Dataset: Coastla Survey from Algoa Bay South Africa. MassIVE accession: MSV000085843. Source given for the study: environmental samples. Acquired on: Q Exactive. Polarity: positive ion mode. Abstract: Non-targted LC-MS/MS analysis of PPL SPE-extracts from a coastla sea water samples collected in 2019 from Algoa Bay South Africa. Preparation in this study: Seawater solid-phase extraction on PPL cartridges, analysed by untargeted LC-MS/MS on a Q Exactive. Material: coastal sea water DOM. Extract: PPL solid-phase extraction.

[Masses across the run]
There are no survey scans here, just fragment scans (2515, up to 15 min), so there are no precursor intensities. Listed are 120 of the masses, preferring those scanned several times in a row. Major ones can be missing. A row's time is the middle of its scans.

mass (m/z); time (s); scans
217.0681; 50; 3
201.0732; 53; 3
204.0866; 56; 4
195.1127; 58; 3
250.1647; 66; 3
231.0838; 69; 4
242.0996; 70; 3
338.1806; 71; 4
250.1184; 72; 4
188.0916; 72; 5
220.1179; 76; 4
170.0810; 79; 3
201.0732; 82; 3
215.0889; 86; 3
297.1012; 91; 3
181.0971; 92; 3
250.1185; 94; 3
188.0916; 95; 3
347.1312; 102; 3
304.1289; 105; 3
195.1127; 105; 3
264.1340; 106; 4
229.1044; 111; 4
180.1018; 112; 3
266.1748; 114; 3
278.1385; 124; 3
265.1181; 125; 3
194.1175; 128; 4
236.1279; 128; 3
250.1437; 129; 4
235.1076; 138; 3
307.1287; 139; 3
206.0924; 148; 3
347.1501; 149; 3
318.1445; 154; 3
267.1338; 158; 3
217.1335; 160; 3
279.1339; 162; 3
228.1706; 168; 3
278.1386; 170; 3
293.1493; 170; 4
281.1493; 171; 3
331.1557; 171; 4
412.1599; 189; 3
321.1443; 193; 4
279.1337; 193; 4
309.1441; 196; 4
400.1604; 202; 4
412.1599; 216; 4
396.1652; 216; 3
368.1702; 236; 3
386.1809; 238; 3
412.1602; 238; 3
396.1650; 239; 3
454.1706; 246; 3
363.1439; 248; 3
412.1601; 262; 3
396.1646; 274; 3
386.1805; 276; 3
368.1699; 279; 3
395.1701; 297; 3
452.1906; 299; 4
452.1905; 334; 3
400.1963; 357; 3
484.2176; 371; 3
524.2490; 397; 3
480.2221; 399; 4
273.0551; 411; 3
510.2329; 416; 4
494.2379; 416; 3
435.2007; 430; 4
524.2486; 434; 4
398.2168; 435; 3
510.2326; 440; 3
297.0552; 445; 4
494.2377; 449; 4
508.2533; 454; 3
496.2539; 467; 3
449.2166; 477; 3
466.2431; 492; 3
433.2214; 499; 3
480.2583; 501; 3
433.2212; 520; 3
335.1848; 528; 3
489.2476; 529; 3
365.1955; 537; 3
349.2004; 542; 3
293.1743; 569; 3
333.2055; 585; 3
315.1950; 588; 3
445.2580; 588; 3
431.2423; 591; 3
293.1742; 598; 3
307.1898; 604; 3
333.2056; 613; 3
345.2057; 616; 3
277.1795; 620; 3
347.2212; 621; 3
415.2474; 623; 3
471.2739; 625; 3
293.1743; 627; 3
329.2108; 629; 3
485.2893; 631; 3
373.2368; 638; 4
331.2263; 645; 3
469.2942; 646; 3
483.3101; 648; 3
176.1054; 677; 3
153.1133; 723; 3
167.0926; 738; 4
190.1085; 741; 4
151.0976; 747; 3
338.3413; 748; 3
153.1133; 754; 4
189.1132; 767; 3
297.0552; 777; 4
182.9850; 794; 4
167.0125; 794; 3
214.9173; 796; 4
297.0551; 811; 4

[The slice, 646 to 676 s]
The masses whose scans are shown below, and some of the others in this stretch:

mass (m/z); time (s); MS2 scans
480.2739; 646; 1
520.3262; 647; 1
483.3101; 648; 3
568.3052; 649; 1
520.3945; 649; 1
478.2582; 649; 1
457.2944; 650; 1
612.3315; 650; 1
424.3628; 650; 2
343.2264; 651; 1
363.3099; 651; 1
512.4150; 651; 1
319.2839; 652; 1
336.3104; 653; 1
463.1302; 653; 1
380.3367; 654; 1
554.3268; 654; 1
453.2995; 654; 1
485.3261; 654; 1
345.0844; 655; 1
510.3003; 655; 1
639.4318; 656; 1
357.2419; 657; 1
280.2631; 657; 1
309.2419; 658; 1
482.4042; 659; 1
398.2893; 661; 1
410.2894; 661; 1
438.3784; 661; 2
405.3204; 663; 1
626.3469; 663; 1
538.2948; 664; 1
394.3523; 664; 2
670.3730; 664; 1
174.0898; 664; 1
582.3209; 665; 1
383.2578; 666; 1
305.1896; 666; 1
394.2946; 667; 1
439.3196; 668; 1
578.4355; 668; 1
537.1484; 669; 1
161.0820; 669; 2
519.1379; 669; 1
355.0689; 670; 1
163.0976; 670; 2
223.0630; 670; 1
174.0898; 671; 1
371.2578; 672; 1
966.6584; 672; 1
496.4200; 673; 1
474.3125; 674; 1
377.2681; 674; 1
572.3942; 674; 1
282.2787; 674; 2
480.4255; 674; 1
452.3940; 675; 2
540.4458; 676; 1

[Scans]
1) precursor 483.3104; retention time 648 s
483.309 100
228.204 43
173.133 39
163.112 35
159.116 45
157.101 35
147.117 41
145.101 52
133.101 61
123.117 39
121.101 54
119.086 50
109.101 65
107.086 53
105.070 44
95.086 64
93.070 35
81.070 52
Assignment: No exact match. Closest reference: a known compound, CC1(C(=O)O)CCC2(C)CCC3(C)C(=C2C1)CC(=O)C1C2(C)CCC(=O)C(C)(C)C2CCC13C ([M+H]+ 469.3312), shifted by +13.9793 (+O -H2). Formula C30H42O5, [M+H]+. Most simply CH2 oxidized to a carbonyl, position undetermined. The link is tentative.
Fragment ions:
- 81.070 = C6H9+
- 93.070 = C7H9+
- 95.086 = C7H11+
- 105.070 = C8H9+
- 107.086 = C8H11+
- 109.101 = C8H13+
- 119.086 = C9H11+
- 123.117 = C9H15+
- 147.117 = C11H15+
- 163.112 = C11H15O+
- 173.133 = C13H17+
- 483.309 = precursor

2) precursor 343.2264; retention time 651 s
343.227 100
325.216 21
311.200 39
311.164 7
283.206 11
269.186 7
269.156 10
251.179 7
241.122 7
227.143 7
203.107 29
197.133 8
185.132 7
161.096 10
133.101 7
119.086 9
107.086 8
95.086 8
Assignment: The ion is C22H31O3+. (p = 1.00).
Fragment ions:
- 95.086 = C7H11+
- 107.086 = C8H11+
- 119.086 = C9H11+
- 185.132 = C14H17+
- 197.133 = C15H17+
- 203.107 = C13H15O2+
- 227.143 = C16H19O+
- 241.122 = C16H17O2+
- 251.179 = C19H23+
- 283.206 = C20H27O+
- 325.216 = C22H29O2+
- 343.227 = precursor
Candidates for C22H32O4 [M+H-H2O]+, with the chance of each:
- Iloprost, CC#CCC(C)C(O)C=CC1C(O)CC2CC(=CCCCC(=O)O)CC21: 0.16
- COC(=O)C1=CC2(OC)OC1CC1C3=C(C(C)C)CCC3(C)CCC12C: 0.03
- something else: 0.81

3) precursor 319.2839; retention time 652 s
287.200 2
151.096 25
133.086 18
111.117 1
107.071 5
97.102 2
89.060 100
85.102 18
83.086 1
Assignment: Tentative: Triethylene Glycol Monododecyl Ether (C18H38O4, [M+H]+), C(O)COCCOCCOCCCCCCCCCCCC, or a close isomer. Branching and double-bond position are not determined by this spectrum.
Fragment ions:
- 85.102 = C6H13+
- 97.102 = C7H13+
- 107.071 = C4H11O3+
- 151.096 = C6H15O4+

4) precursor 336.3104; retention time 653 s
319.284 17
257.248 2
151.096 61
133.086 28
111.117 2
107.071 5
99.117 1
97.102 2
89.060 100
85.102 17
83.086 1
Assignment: Comes out with scan 3, and the two masses fit one molecule, C18H38O4, as [M+H]+ there and [M+NH4]+ here. Likely Triethylene Glycol Monododecyl Ether, CCCCCCCCCCCCOCCOCCOCCO or a close isomer (C18H38O4, [M+NH4]+). (p = 0.72).
Fragment ions:
- 85.102 = C6H13+
- 107.071 = C4H11O3+
- 151.096 = C6H15O4+
- 319.284 = C18H39O4+

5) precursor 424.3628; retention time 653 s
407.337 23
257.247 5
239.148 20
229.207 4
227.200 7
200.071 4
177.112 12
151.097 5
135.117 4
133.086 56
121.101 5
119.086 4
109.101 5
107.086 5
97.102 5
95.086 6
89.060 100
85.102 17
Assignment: Likely Laureth-5, CCCCCCCCCCCCOCCOCCOCCOCCOCCO or a close isomer (C22H46O6, [M+NH4]+). (p = 0.79). Class: Organooxygen compounds.
Fragment ions:
- 85.102 = C6H13+
- 95.086 = C7H11+
- 97.102 = C7H13+
- 107.086 = C8H11+
- 109.101 = C8H13+
- 135.117 = C10H15+
- 151.097 = C6H15O4+
- 407.337 = C22H47O6+

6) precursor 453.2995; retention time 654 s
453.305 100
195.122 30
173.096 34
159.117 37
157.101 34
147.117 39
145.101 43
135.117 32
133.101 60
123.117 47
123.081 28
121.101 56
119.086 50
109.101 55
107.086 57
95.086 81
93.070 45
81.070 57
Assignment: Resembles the [M+H]+ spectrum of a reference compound (COC(=O)C1(C)CCC2(C)CCC3(C)C(=C2C1)CC(=O)C1C2(C)CCC(=O)C(C)(C)C2CCC13C, m/z 483.3469); the precursor differs by -C2H6. So [M+H]+ of C29H40O4. Treat the relationship as a lead only.
Fragment ions:
- 81.070 = C6H9+
- 93.070 = C7H9+
- 95.086 = C7H11+
- 107.086 = C8H11+
- 109.101 = C8H13+
- 119.086 = C9H11+
- 123.117 = C9H15+
- 135.117 = C10H15+
- 147.117 = C11H15+
- 453.305 = precursor

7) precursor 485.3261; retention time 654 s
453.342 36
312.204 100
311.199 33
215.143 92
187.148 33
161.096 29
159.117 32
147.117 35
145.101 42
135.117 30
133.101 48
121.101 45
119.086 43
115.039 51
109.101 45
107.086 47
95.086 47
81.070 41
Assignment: The ion is C30H45O5+. (p = 0.98).
Fragment ions:
- 81.070 = C6H9+
- 95.086 = C7H11+
- 107.086 = C8H11+
- 109.101 = C8H13+
- 115.039 = C5H7O3+
- 119.086 = C9H11+
- 135.117 = C10H15+
- 147.117 = C11H15+
- 187.148 = C14H19+
- 215.143 = C15H19O+

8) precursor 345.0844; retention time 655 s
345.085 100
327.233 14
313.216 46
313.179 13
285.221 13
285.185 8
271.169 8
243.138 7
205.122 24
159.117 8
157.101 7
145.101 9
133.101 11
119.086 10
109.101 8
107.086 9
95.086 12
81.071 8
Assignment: By mass alone: 119.086 C9H11+, 109.101 C8H13+, 107.086 C8H11+, 95.086 C7H11+, 81.071 C6H9+.

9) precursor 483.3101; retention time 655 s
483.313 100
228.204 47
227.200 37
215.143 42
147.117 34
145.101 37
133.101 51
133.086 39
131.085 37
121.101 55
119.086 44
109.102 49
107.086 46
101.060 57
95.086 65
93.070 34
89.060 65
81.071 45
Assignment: Best ion formula, uncertain: C30H43O5+. (p = 0.52).
Fragment ions:
- 81.071 = C6H9+
- 93.070 = C7H9+
- 95.086 = C7H11+
- 101.060 = C5H9O2+
- 107.086 = C8H11+
- 109.102 = C8H13+
- 119.086 = C9H11+
- 131.085 = C10H11+
- 147.117 = C11H15+
- 215.143 = C15H19O+
- 483.313 = precursor

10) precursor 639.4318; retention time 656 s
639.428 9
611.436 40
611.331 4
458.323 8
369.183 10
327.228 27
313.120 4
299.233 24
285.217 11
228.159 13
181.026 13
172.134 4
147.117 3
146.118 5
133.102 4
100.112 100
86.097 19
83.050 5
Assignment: C33H59N4O8+; most likely C33H58N4O8 as [M+H]+. No structure assigned. (p = 0.97). Class: Peptidomimetics.
Fragment ions:
- 83.050 = C5H7O+
- 86.097 = C5H12N+
- 100.112 = C6H14N+
- 146.118 = C7H16NO2+
- 228.159 = C12H22NO3+
- 285.217 = C15H29N2O3+
- 299.233 = C16H31N2O3+
- 313.120 = C17H17N2O4+
- 327.228 = C17H31N2O4+
- 458.323 = C23H44N3O6+
- 639.428 = precursor

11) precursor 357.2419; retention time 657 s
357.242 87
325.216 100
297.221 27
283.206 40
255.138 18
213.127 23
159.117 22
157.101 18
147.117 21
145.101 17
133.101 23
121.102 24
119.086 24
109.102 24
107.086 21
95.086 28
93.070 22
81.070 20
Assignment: The ion is C23H33O3+. (p = 0.99).
Fragment ions:
- 81.070 = C6H9+
- 93.070 = C7H9+
- 95.086 = C7H11+
- 107.086 = C8H11+
- 109.102 = C8H13+
- 119.086 = C9H11+
- 147.117 = C11H15+
- 213.127 = C15H17O+
- 255.138 = C17H19O2+
- 283.206 = C20H27O+
- 297.221 = C21H29O+
- 357.242 = precursor

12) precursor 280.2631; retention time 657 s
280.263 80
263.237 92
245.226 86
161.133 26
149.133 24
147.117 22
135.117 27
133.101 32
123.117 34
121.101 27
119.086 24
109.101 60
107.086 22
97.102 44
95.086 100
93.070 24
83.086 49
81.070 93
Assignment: The ion is C18H34NO+. (p = 0.99). Class: Fatty Acyls.
Fragment ions:
- 81.070 = C6H9+
- 83.086 = C6H11+
- 93.070 = C7H9+
- 95.086 = C7H11+
- 97.102 = C7H13+
- 107.086 = C8H11+
- 109.101 = C8H13+
- 119.086 = C9H11+
- 123.117 = C9H15+
- 135.117 = C10H15+
- 147.117 = C11H15+
- 149.133 = C11H17+
- 245.226 = C18H29+
- 263.237 = C18H31O+
- 280.263 = precursor

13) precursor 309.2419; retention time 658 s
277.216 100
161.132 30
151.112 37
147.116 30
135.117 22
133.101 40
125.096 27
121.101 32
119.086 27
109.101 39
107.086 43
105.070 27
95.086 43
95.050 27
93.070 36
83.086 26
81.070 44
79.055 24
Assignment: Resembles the [M+H]+ spectrum of FA 18:3;O (m/z 295.2268); the precursor differs by +CH2. Likely C19H32O3, observed as [M+H]+. Treat the relationship as a lead only.
Fragment ions:
- 79.055 = C6H7+
- 81.070 = C6H9+
- 83.086 = C6H11+
- 93.070 = C7H9+
- 95.050 = C6H7O+
- 95.086 = C7H11+
- 105.070 = C8H9+
- 107.086 = C8H11+
- 109.101 = C8H13+
- 119.086 = C9H11+
- 125.096 = C8H13O+
- 135.117 = C10H15+
- 147.116 = C11H15+
- 151.112 = C10H15O+
- 161.132 = C12H17+
- 277.216 = C18H29O2+

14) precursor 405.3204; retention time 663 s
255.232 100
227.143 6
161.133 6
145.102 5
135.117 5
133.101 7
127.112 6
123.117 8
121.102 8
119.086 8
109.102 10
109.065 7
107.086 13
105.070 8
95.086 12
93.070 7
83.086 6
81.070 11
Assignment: Candidate ion formulas, none certain: C22H45O6+ 0.84. If right, neutral C22H44O6, [M+H]+. Under C22H45O6+: fragment formulas: 255.232 C16H31O2+, 161.133 C12H17+, 135.117 C10H15+, 127.112 C8H15O+, 123.117 C9H15+, 119.086 C9H11+, 109.102 C8H13+, 109.065 C7H9O+, 107.086 C8H11+, 105.070 C8H9+, 95.086 C7H11+, 93.070 C7H9+, 83.086 C6H11+, 81.070 C6H9+.

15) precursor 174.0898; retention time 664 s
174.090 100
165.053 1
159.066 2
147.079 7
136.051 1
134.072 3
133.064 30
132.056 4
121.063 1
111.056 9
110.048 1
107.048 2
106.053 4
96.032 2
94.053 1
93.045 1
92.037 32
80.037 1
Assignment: Mass differences fit HCN to 147.079. By mass alone: 134.072 C7H8N3+, 132.056 C7H6N3+.

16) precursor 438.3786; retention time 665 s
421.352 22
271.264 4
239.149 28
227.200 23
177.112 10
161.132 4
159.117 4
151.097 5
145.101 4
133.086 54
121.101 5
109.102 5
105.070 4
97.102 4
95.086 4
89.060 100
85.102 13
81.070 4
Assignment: C23H52NO6+; most likely C23H48O6 as [M+NH4]+. No structure assigned. (p = 0.92). Class: Organooxygen compounds.
Fragment ions:
- 85.102 = C6H13+
- 95.086 = C7H11+
- 97.102 = C7H13+
- 109.102 = C8H13+
- 151.097 = C6H15O4+
- 161.132 = C12H17+
- 227.200 = C14H27O2+
- 239.149 = C10H23O6+
- 421.352 = C23H49O6+
Candidates for C23H48O6 [M+NH4]+, with the chance of each:
- 2-[2-[2-[2-(2-tridecoxyethoxy)ethoxy]ethoxy]ethoxy]ethanol, CCCCCCCCCCCCCOCCOCCOCCOCCOCCO: 0.45
- something else: 0.55

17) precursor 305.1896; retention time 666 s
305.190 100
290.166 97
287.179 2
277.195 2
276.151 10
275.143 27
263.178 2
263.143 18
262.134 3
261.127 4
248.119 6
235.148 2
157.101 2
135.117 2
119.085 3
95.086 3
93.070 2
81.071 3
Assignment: The ion is C22H25O+. (p = 0.98).
Fragment ions:
- 263.143 = C19H19O+
- 275.143 = C20H19O+
- 290.166 = C21H22O+•
- 305.190 = precursor

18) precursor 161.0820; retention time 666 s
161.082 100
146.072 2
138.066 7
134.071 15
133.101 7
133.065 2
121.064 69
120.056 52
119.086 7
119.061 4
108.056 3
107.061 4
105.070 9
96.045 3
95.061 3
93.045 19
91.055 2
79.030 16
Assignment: The ion is C8H9N4+. (p = 1.00).
Fragment ions:
- 79.030 = C4H3N2+
- 93.045 = C5H5N2+
- 95.061 = C5H7N2+
- 107.061 = C6H7N2+
- 108.056 = C5H6N3+
- 119.061 = C7H7N2+
- 120.056 = C6H6N3+
- 121.064 = C6H7N3+•
- 134.071 = C7H8N3+
- 161.082 = precursor

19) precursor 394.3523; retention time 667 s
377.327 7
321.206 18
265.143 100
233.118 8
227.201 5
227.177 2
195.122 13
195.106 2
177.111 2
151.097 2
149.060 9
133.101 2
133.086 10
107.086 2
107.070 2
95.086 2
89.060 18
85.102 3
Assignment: C21H48NO5+; most likely C21H44O5 as [M+NH4]+. No structure assigned. Some main peaks are unassigned, so the spectrum may be mixed.

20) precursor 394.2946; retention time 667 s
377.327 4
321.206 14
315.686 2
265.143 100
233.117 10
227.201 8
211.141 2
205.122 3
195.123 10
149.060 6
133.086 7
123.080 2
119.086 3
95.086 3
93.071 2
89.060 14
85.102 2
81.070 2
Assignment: Best ion formula, uncertain: C23H40NO4+. (p = 0.55).
Fragment ions:
- 149.060 = C9H9O2+
- 227.201 = C14H27O2+
- 265.143 = C15H21O4+
- 321.206 = C19H29O4+

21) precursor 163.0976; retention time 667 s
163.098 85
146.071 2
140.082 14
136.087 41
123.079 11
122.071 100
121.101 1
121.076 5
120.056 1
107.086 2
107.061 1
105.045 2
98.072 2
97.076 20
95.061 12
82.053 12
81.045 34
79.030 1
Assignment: The ion is C8H11N4+. (p = 1.00).
Fragment ions:
- 81.045 = C4H5N2+
- 95.061 = C5H7N2+
- 97.076 = C5H9N2+
- 121.076 = C7H9N2+
- 122.071 = C6H8N3+
- 136.087 = C7H10N3+
- 163.098 = precursor

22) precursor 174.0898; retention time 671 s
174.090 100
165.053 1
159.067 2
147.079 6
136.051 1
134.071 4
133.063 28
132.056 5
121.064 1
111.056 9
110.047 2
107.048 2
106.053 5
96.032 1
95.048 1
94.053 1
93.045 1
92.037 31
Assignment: Mass differences fit HCN to 147.079. By mass alone: 159.067 C8H7N4+, 134.071 C7H8N3+, 132.056 C7H6N3+.

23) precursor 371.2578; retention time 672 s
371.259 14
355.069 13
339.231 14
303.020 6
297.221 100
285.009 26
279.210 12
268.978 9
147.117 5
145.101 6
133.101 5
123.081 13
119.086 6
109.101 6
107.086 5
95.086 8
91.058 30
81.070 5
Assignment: The ion is C24H35O3+. (p = 0.95).
Fragment ions:
- 81.070 = C6H9+
- 95.086 = C7H11+
- 107.086 = C8H11+
- 109.101 = C8H13+
- 119.086 = C9H11+
- 147.117 = C11H15+
- 279.210 = C21H27+
- 297.221 = C21H29O+
- 371.259 = precursor

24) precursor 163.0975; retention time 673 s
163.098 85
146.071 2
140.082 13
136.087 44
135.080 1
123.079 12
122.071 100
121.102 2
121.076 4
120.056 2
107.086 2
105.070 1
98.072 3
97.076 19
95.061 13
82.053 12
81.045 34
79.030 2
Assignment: The ion is C8H11N4+. (p = 1.00).
Fragment ions:
- 81.045 = C4H5N2+
- 95.061 = C5H7N2+
- 97.076 = C5H9N2+
- 121.076 = C7H9N2+
- 122.071 = C6H8N3+
- 136.087 = C7H10N3+
- 163.098 = precursor

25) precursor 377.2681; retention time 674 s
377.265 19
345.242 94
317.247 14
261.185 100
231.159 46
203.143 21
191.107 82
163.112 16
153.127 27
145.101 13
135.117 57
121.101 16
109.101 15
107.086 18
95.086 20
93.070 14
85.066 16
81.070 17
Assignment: The ion is C23H37O4+. (p = 0.99).
Fragment ions:
- 81.070 = C6H9+
- 85.066 = C5H9O+
- 93.070 = C7H9+
- 95.086 = C7H11+
- 107.086 = C8H11+
- 109.101 = C8H13+
- 135.117 = C10H15+
- 153.127 = C10H17O+
- 163.112 = C11H15O+
- 191.107 = C12H15O2+
- 203.143 = C14H19O+
- 231.159 = C12H23O4+
- 261.185 = C17H25O2+
- 317.247 = C21H33O2+
- 345.242 = C22H33O3+

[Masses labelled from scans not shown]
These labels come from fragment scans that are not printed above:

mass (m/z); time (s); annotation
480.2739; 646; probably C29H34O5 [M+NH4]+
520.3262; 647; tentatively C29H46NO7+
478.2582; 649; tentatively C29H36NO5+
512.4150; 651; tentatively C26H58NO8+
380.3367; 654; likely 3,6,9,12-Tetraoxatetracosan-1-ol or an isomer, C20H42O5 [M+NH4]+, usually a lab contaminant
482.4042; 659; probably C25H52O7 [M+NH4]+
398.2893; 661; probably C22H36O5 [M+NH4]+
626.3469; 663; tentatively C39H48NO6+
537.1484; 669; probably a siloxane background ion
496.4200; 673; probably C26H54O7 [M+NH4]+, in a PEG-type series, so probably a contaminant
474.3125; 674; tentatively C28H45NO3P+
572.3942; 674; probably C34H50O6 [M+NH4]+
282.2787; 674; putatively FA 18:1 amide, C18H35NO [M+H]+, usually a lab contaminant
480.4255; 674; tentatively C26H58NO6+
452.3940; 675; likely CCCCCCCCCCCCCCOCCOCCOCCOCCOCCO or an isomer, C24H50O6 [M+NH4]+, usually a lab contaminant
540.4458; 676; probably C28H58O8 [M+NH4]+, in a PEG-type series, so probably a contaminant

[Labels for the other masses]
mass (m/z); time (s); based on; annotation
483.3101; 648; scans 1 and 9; probably C30H42O5 [M+H]+
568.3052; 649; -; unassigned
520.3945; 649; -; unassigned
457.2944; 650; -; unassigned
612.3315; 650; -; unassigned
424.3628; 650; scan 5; likely Laureth-5 or an isomer, C22H46O6 [M+NH4]+, usually a lab contaminant
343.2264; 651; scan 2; C22H31O3+
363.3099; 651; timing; probably [M+H]+ of the molecule that gives 380.3367 (likely 3,6,9,12-Tetraoxatetracosan-1-ol or an isomer), usually a lab contaminant
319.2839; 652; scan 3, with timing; probably [M+H]+ of the molecule that gives 336.3104 (likely Triethylene Glycol Monododecyl Ether or an isomer), usually a lab contaminant
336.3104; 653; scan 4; likely Triethylene Glycol Monododecyl Ether or an isomer, C18H38O4 [M+NH4]+, usually a lab contaminant
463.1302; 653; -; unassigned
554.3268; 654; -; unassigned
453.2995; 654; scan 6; probably C29H40O4 [M+H]+
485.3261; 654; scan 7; C30H45O5+
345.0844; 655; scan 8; unassigned
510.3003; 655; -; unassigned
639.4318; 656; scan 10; probably C33H58N4O8 [M+H]+
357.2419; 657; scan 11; C23H33O3+
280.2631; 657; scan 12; C18H34NO+
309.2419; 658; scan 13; probably C19H32O3 [M+H]+
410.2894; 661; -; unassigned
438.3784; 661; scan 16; probably C23H48O6 [M+NH4]+
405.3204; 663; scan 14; unassigned
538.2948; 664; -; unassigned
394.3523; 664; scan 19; probably C21H44O5 [M+NH4]+ (the spectrum may be mixed)
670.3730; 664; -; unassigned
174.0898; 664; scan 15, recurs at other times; unassigned (perhaps background, or a peak's tail)
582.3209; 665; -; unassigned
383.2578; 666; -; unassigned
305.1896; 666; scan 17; C22H25O+
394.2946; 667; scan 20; tentatively C23H40NO4+
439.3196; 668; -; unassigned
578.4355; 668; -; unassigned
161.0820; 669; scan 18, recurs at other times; C8H9N4+ (perhaps background, or a peak's tail)
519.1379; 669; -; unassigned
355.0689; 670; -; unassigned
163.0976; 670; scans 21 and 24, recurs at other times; C8H11N4+ (perhaps background, or a peak's tail)
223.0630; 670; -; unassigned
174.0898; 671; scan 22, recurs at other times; unassigned (perhaps background, or a peak's tail)
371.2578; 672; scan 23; C24H35O3+
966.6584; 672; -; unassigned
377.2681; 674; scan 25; C23H37O4+

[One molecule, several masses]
- At 653 s, 2 masses probably come from one molecule, likely Triethylene Glycol Monododecyl Ether or an isomer (C18H38O4), usually a lab contaminant: 336.3104 [M+NH4]+ and 319.2839 [M+H]+.
- At 654 s, 2 masses probably come from one molecule, likely 3,6,9,12-Tetraoxatetracosan-1-ol or an isomer (C20H42O5), usually a lab contaminant: 380.3367 [M+NH4]+ and 363.3099 [M+H]+.